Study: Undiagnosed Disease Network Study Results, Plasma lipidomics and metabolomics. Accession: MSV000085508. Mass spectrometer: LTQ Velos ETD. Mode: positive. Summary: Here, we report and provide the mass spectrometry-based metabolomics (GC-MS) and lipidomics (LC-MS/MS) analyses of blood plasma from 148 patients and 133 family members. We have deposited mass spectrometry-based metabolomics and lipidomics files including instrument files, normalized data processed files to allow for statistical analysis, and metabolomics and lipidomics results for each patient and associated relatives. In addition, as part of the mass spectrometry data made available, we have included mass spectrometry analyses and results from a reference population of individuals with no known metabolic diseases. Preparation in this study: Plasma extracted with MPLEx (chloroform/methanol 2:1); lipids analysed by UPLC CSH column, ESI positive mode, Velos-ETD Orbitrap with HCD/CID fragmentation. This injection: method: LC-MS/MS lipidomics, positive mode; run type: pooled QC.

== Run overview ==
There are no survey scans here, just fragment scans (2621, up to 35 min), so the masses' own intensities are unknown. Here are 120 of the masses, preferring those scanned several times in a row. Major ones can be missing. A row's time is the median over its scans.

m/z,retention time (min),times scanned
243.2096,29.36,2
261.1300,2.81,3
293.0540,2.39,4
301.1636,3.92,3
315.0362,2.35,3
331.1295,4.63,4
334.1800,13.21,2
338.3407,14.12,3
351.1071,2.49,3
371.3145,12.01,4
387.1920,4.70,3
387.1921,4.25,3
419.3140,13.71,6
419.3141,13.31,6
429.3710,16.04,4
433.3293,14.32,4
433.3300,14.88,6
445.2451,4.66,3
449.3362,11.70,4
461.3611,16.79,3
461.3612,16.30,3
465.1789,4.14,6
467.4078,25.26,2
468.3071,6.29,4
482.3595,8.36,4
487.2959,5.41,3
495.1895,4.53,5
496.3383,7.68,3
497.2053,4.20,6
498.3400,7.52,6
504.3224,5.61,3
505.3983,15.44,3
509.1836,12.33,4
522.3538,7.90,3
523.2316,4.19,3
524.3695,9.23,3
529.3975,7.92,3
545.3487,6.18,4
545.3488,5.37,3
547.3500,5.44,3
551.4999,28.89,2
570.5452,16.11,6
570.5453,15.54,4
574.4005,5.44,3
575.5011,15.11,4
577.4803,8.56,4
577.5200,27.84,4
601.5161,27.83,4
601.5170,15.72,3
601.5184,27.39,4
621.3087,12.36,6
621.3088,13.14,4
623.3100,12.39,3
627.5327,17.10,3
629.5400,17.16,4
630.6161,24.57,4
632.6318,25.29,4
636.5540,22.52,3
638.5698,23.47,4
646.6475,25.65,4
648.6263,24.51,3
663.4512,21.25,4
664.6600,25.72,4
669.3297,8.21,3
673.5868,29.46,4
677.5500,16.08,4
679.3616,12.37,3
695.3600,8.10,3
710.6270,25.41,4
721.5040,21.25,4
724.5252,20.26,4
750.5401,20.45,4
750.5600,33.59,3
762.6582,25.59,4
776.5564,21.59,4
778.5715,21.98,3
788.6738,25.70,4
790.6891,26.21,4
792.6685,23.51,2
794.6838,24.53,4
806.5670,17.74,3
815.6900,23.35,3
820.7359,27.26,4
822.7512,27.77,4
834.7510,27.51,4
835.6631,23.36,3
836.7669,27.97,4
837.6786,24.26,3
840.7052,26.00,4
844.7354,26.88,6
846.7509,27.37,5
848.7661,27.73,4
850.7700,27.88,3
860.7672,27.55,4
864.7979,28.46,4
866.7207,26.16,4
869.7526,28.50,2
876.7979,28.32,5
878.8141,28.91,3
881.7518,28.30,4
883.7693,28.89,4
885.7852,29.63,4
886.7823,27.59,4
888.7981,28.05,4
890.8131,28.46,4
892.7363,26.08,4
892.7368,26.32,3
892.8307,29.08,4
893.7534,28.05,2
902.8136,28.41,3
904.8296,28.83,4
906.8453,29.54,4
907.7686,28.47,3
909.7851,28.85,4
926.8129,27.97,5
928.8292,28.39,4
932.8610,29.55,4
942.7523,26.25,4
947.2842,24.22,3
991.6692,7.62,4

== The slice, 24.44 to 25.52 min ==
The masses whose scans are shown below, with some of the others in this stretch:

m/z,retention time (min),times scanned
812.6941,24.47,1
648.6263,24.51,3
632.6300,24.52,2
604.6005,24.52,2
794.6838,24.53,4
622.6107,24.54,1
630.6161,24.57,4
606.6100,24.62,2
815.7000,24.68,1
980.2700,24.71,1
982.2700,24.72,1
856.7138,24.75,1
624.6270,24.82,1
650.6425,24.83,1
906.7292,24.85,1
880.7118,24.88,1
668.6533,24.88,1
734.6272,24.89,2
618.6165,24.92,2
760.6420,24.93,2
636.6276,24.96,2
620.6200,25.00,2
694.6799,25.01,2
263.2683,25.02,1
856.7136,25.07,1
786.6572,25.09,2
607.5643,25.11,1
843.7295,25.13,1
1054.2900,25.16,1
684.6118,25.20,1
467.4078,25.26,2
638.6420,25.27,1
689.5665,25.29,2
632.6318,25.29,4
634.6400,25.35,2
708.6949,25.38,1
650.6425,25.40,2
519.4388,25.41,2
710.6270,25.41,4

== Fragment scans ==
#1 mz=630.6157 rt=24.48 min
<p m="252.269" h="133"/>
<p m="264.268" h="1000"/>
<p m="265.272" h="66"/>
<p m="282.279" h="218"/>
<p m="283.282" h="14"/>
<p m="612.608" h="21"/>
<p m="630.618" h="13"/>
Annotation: The fragments point to ceramide: Cer 18:1;O2/24:1, C42H81NO3, [M+H-H2O]+. Double-bond positions are not determined.
Annotated peaks:
- m/z 252.269 C17H34N+
- m/z 264.268 C18H34N+
- m/z 282.279 C18H36NO+
- m/z 630.618 precursor

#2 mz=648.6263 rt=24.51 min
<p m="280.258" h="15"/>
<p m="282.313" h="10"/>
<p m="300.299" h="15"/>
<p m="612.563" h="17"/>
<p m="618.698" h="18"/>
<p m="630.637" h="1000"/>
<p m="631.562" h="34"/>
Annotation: Elutes with scan 1, and together they fit one molecule, C42H81NO3, as [M+H-H2O]+ there and [M+H]+ here. The ion is then C42H82NO3+.

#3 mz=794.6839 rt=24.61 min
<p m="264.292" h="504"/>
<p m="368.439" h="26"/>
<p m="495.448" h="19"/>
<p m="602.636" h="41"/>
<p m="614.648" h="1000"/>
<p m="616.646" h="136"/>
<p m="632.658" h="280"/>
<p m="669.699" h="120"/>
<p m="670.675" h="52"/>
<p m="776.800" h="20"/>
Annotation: Ion formula C48H92NO7+; adduct and structure open. A better scan would help confirm this.

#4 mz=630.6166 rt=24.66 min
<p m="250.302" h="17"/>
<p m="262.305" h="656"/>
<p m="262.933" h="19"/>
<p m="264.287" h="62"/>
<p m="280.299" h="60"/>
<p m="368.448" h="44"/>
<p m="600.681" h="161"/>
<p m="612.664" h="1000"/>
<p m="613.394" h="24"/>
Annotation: Ion formula C42H80NO2+; adduct and structure open. A better scan would help confirm this. Much of the strong signal is not assigned to this ion.

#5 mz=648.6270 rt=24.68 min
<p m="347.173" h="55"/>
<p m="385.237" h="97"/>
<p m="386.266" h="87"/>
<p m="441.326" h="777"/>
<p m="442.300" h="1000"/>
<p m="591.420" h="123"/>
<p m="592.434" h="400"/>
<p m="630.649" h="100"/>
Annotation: Elutes with scan 1, and together they fit one molecule, C42H81NO3, as [M+H-H2O]+ there and [M+H]+ here. The ion is then C42H82NO3+.

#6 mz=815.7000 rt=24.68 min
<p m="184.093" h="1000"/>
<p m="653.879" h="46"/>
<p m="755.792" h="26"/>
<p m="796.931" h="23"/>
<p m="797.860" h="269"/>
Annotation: Best ion formula, uncertain: C47H96N2O6P+. A better scan would help confirm this.

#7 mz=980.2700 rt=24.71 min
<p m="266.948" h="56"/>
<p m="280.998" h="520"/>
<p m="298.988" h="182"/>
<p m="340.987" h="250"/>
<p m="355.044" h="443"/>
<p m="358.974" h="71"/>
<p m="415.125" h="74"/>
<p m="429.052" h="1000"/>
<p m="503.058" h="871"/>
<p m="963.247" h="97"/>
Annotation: Likely siloxane background ion. A better scan would help confirm this. (p = 0.93)

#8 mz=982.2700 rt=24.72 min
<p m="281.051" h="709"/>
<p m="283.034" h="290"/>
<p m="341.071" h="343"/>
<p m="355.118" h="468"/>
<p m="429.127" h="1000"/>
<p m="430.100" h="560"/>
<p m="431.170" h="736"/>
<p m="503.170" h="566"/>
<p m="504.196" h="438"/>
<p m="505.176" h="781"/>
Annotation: Likely siloxane background ion. A better scan would help confirm this. (p = 0.93)

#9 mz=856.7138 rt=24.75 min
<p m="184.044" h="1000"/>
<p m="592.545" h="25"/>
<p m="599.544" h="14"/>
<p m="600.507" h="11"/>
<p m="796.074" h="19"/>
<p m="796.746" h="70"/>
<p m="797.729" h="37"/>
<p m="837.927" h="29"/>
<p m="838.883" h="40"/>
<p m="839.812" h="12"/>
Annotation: Ion formula C50H99NO7P+; adduct and structure open. A better scan would help confirm this. (p = 0.96)

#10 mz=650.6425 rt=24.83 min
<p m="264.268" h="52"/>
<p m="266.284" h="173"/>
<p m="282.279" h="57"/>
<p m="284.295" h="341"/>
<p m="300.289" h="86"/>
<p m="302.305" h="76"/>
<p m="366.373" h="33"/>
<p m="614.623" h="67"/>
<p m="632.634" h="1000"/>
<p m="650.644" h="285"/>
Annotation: Ion formula C42H84NO3+; adduct and structure open. (p = 1.00).
Annotated peaks:
- m/z 264.268 C18H34N+
- m/z 266.284 C18H36N+
- m/z 282.279 C18H36NO+
- m/z 284.295 C18H38NO+
- m/z 300.289 C18H38NO2+
- m/z 302.305 C18H40NO2+
- m/z 614.623 C42H80NO+ (loss of 2 H2O)
- m/z 632.634 C42H82NO2+ (loss of H2O)
- m/z 650.644 precursor

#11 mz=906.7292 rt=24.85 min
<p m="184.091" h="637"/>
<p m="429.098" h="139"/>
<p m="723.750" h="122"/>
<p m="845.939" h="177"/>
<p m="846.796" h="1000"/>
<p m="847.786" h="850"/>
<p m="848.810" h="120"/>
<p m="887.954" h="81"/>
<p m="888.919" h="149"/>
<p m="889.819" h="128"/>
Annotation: Best ion formula, uncertain: C54H101NO7P+. A better scan would help confirm this. Much of the strong signal is not assigned to this ion.

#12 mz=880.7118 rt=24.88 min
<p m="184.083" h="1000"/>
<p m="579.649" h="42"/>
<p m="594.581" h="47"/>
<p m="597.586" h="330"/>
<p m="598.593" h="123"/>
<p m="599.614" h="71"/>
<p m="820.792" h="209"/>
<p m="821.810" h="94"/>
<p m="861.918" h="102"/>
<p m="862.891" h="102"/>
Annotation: Best ion formula, uncertain: C52H99NO7P+. A better scan would help confirm this.

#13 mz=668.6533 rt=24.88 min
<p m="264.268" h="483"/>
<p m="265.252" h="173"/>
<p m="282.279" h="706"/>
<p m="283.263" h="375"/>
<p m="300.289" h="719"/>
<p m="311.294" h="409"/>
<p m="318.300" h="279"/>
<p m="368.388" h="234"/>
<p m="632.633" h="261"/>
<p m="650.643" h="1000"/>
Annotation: Probably Cer 42:0;O3, C42H85NO4, as [M+H]+. (p = 0.75).
Annotated peaks:
- m/z 264.268 C18H34N+
- m/z 265.252 C18H33O+
- m/z 282.279 C18H36NO+
- m/z 283.263 C18H35O2+
- m/z 300.289 C18H38NO2+
- m/z 311.294 C20H39O2+
- m/z 318.300 C18H40NO3+
- m/z 368.388 C24H50NO+
- m/z 632.633 C42H82NO2+ (loss of 2 H2O)
- m/z 650.643 C42H84NO3+ (loss of H2O)

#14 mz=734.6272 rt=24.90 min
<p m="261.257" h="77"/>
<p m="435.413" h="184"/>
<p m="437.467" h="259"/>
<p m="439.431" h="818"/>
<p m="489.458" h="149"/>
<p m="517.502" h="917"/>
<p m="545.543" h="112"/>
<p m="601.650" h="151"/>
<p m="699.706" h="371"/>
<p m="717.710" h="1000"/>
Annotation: Best ion formula, uncertain: C45H84NO6+. A better scan would help confirm this.

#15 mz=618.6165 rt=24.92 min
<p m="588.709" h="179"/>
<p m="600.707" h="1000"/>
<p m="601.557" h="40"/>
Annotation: Likely inorganic or metal-containing ion. A better scan would help confirm this. (p = 0.78)

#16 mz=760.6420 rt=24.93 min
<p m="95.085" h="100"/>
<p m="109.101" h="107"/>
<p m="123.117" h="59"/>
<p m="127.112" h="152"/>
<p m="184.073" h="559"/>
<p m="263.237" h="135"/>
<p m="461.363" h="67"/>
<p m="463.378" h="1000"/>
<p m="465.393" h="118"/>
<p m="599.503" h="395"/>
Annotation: [M+NH4]+ of TG 44:4, C47H82O6 (rule-based lipid annotation).
Annotated peaks:
- m/z 95.085 C7H11+
- m/z 109.101 C8H13+
- m/z 123.117 C9H15+
- m/z 127.112 C8H15O+
- m/z 263.237 C18H31O+
- m/z 461.363 C29H49O4+
- m/z 463.378 C29H51O4+
- m/z 465.393 C29H53O4+
- m/z 599.503 C39H67O4+ (loss of C8H19NO2)

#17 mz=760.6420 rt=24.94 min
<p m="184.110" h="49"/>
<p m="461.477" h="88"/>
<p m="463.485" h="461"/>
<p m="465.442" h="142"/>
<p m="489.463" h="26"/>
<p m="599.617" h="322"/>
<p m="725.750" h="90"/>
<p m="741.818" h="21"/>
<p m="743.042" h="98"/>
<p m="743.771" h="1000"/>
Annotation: Ion formula C47H86NO6+; adduct and structure open. A better scan would help confirm this. Much of the strong signal is not assigned to this ion.

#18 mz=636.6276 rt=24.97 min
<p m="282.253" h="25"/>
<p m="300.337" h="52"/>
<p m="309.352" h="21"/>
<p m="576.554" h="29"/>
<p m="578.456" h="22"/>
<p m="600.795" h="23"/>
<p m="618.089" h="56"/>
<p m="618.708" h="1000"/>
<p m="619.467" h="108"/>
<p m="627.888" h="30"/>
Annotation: Ion formula C41H82NO3+; adduct and structure open. A better scan would help confirm this. Much of the strong signal is not assigned to this ion.

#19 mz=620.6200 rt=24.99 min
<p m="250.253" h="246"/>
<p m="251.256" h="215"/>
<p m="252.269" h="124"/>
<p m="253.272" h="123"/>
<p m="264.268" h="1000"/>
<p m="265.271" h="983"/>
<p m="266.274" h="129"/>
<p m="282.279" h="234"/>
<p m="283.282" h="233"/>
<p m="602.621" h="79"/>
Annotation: Best ion formula, uncertain: C41H80NO2+. The selected precursor is its M+2 isotope peak.

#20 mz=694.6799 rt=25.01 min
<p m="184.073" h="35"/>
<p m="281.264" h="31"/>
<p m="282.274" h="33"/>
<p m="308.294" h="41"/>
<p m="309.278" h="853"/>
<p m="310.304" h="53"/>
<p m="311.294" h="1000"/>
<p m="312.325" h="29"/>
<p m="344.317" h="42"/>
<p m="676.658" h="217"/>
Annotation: Candidate ion formulas, none certain: C43H88N3O3+ 0.40.

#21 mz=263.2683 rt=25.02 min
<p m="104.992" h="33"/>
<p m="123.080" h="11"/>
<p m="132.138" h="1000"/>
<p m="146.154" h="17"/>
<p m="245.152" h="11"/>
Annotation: Best ion formula, uncertain: C14H35N2O2+. (p = 0.74).
Annotated peaks:
- m/z 132.138 C7H18NO+ (loss of C7H17NO)

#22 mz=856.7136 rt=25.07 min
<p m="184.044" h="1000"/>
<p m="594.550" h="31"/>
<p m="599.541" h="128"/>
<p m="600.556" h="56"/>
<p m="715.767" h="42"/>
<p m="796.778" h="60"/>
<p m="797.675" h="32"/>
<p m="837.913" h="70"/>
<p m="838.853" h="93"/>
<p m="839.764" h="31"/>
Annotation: Best ion formula, uncertain: C50H99NO7P+. A better scan would help confirm this.

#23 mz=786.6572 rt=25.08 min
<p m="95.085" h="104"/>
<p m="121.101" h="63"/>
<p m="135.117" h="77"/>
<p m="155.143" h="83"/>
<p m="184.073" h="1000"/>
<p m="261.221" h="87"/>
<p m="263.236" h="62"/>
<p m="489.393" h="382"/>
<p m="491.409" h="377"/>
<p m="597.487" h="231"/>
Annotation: Lipid: TG 46:5 (C49H84O6, [M+NH4]+). Only the total of carbons and double bonds is known.
Annotated peaks:
- m/z 95.085 C7H11+
- m/z 121.101 C9H13+
- m/z 135.117 C10H15+
- m/z 155.143 C10H19O+
- m/z 261.221 C18H29O+
- m/z 263.236 C18H31O+
- m/z 489.393 C31H53O4+
- m/z 491.409 C31H55O4+
- m/z 597.487 C39H65O4+ (loss of C10H23NO2)

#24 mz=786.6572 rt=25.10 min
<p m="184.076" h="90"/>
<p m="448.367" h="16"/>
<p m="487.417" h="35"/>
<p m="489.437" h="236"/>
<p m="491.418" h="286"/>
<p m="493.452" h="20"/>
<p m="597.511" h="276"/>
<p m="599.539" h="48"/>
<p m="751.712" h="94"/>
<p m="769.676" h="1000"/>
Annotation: Ion formula C49H88NO6+; adduct and structure open. A better scan would help confirm this. Much of the strong signal is not assigned to this ion.

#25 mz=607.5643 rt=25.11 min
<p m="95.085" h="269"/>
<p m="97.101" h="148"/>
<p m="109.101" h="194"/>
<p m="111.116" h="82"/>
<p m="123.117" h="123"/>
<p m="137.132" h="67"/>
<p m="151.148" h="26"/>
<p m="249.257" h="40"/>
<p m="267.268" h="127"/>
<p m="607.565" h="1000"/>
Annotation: Ion formula C39H75O4+; adduct and structure open. (p = 1.00). Likely class: Glycerolipids.
Annotated peaks:
- m/z 95.085 C7H11+
- m/z 97.101 C7H13+
- m/z 109.101 C8H13+
- m/z 111.116 C8H15+
- m/z 123.117 C9H15+
- m/z 137.132 C10H17+
- m/z 151.148 C11H19+
- m/z 249.257 C18H33+
- m/z 267.268 C18H35O+
- m/z 607.565 precursor

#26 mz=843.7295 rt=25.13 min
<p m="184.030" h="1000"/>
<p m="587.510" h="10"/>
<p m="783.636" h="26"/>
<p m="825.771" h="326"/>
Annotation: [M+H]+ of SM 44:1;O2, C49H99N2O6P. A better scan would help confirm this. (p = 0.93)

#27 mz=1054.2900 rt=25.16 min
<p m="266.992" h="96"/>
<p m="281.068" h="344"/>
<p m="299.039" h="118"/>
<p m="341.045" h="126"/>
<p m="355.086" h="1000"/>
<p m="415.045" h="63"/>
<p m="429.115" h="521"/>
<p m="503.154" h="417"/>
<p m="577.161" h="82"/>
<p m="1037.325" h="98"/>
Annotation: Likely siloxane background ion. A better scan would help confirm this. (p = 0.93)

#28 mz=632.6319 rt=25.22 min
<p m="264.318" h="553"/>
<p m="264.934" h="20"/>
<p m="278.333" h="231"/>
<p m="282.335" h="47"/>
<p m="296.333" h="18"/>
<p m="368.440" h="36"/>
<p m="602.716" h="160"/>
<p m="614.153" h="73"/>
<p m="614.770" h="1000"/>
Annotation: Ion formula C42H82NO2+; adduct and structure open. A better scan would help confirm this. Much of the strong signal is not assigned to this ion.

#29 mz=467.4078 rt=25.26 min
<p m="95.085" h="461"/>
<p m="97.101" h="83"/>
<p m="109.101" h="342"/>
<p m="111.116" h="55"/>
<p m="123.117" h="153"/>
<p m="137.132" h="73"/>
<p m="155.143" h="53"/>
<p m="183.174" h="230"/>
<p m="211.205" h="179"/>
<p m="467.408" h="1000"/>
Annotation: Best ion formula, uncertain: C29H55O4+. (p = 0.66). Likely class: Glycerolipids.
Annotated peaks:
- m/z 95.085 C7H11+
- m/z 97.101 C7H13+
- m/z 109.101 C8H13+
- m/z 111.116 C8H15+
- m/z 123.117 C9H15+
- m/z 137.132 C10H17+
- m/z 155.143 C10H19O+
- m/z 183.174 C12H23O+
- m/z 211.205 C14H27O+
- m/z 467.408 precursor

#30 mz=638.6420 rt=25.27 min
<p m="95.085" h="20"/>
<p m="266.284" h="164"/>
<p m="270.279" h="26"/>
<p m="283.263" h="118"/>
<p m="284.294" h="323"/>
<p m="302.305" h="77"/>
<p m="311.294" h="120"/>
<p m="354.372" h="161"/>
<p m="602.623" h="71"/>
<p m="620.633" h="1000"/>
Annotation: Probably Cer 41:0;O2, C41H83NO3, as [M+H]+. (p = 0.82).
Annotated peaks:
- m/z 266.284 C18H36N+
- m/z 283.263 C18H35O2+
- m/z 284.294 C18H38NO+
- m/z 302.305 C18H40NO2+
- m/z 311.294 C20H39O2+
- m/z 354.372 C23H48NO+
- m/z 602.623 C41H80NO+ (loss of 2 H2O)
- m/z 620.633 C41H82NO2+ (loss of H2O)

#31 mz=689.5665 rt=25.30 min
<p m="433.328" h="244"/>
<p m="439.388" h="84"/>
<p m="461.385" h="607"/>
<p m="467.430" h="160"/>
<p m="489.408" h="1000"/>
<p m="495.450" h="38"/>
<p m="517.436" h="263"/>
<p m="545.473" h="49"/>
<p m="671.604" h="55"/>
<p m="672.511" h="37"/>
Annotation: Ion formula C41H78NaO6+; adduct and structure open. A better scan would help confirm this.

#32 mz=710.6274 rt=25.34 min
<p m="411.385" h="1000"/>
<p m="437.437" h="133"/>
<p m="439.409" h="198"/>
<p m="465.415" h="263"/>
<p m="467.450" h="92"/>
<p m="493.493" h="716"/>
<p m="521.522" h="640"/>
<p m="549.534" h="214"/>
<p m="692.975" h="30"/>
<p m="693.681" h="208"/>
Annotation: Ion formula C43H84NO6+; adduct and structure open. A better scan would help confirm this.

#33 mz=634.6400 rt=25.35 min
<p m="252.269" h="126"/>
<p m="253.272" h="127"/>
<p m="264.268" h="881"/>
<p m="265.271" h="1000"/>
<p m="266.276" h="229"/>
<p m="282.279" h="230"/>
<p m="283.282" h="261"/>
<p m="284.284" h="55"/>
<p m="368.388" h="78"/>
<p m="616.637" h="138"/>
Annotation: Best ion formula, uncertain: C42H82NO2+. The selected precursor is its M+2 isotope peak.

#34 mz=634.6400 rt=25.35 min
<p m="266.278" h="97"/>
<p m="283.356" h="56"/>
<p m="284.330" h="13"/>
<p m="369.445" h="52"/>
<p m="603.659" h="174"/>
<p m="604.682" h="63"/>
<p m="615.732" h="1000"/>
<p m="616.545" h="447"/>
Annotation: Likely inorganic or metal-containing ion. (p = 0.80)

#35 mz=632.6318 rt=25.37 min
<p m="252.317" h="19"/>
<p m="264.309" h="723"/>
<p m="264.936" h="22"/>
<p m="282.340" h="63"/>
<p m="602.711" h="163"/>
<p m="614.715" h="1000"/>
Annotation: Likely inorganic or metal-containing ion. (p = 0.80)

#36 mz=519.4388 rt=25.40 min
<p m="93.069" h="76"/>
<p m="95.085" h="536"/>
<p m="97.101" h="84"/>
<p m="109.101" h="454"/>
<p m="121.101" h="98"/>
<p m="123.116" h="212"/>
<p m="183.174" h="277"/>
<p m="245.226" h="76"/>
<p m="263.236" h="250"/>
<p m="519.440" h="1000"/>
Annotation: Ion formula C33H59O4+; adduct and structure open. (p = 0.94).
Annotated peaks:
- m/z 93.069 C7H9+
- m/z 95.085 C7H11+
- m/z 97.101 C7H13+
- m/z 109.101 C8H13+
- m/z 121.101 C9H13+
- m/z 123.116 C9H15+
- m/z 183.174 C12H23O+
- m/z 245.226 C18H29+
- m/z 263.236 C18H31O+
- m/z 519.440 precursor

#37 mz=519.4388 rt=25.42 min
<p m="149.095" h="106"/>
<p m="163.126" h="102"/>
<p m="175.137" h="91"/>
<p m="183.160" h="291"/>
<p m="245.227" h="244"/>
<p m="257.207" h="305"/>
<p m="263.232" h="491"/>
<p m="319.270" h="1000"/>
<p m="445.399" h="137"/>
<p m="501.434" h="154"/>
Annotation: Ion formula C33H59O4+; adduct and structure open. A better scan would help confirm this.

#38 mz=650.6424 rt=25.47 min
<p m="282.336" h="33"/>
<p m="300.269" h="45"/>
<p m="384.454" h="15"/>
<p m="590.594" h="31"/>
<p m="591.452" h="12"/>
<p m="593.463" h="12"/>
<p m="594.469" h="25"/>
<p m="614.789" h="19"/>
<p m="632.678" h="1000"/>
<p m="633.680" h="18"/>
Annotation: Ion formula C42H84NO3+; adduct and structure open. A better scan would help confirm this. Much of the strong signal is not assigned to this ion.

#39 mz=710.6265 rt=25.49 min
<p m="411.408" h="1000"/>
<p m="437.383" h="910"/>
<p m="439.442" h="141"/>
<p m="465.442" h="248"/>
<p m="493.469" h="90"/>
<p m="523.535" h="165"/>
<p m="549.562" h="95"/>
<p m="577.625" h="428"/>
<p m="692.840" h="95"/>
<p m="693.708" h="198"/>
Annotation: Best ion formula, uncertain: C43H84NO6+. A better scan would help confirm this.

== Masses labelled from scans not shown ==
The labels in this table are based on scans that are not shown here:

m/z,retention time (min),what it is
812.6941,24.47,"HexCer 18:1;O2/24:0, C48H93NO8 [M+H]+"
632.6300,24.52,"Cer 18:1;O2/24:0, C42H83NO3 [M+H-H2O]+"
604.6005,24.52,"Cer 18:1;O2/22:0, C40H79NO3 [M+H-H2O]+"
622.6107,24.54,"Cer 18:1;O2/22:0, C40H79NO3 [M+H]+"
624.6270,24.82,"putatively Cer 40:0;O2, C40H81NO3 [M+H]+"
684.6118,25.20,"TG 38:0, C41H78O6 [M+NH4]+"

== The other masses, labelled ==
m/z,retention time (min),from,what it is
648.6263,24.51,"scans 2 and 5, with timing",probably [M+H]+ of the molecule that gives 630.6161 (Cer 18:1;O2/24:1)
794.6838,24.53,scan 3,probably C48H92NO7+
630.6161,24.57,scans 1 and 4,"Cer 18:1;O2/24:1, C42H81NO3 [M+H-H2O]+"
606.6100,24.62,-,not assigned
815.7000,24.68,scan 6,tentatively C47H96N2O6P+
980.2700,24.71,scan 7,probably a siloxane background ion
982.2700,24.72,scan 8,probably a siloxane background ion
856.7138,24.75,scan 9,probably C50H99NO7P+
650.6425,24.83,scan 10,C42H84NO3+
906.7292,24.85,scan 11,tentatively C54H101NO7P+ (the spectrum may be mixed)
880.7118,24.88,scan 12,tentatively C52H99NO7P+
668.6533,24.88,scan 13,"likely Cer 42:0;O3, C42H85NO4 [M+H]+"
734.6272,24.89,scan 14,tentatively C45H84NO6+
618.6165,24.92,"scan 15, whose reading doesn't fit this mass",not assigned
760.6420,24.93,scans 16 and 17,"TG 44:4, C47H82O6 [M+NH4]+"
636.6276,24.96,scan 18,probably C41H82NO3+ (the spectrum may be mixed)
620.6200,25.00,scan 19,perhaps an isotope peak of C41H80NO2+
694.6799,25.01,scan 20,not assigned
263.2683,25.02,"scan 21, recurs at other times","tentatively C14H35N2O2+ (perhaps background, or a peak's tail)"
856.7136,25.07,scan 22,tentatively C50H99NO7P+
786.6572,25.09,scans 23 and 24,"TG 46:5, C49H84O6 [M+NH4]+"
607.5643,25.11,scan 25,C39H75O4+
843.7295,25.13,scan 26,"likely SM 44:1;O2, C49H99N2O6P [M+H]+"
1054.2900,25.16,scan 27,probably a siloxane background ion
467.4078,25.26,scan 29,tentatively C29H55O4+
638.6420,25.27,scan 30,"likely Cer 41:0;O2, C41H83NO3 [M+H]+"
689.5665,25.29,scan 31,probably C41H78NaO6+
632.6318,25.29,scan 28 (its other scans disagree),probably C42H82NO2+ (the spectrum may be mixed)
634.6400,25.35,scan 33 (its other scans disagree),perhaps an isotope peak of C42H82NO2+
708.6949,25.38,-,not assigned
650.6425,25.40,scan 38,probably C42H84NO3+ (the spectrum may be mixed)
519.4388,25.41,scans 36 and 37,C33H59O4+
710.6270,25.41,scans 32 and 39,probably C43H84NO6+

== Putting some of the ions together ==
- At 24.57 min, 2 masses probably come from one molecule, Cer 18:1;O2/24:1 (C42H81NO3): 630.6161 [M+H-H2O]+ and 648.6263 [M+H]+.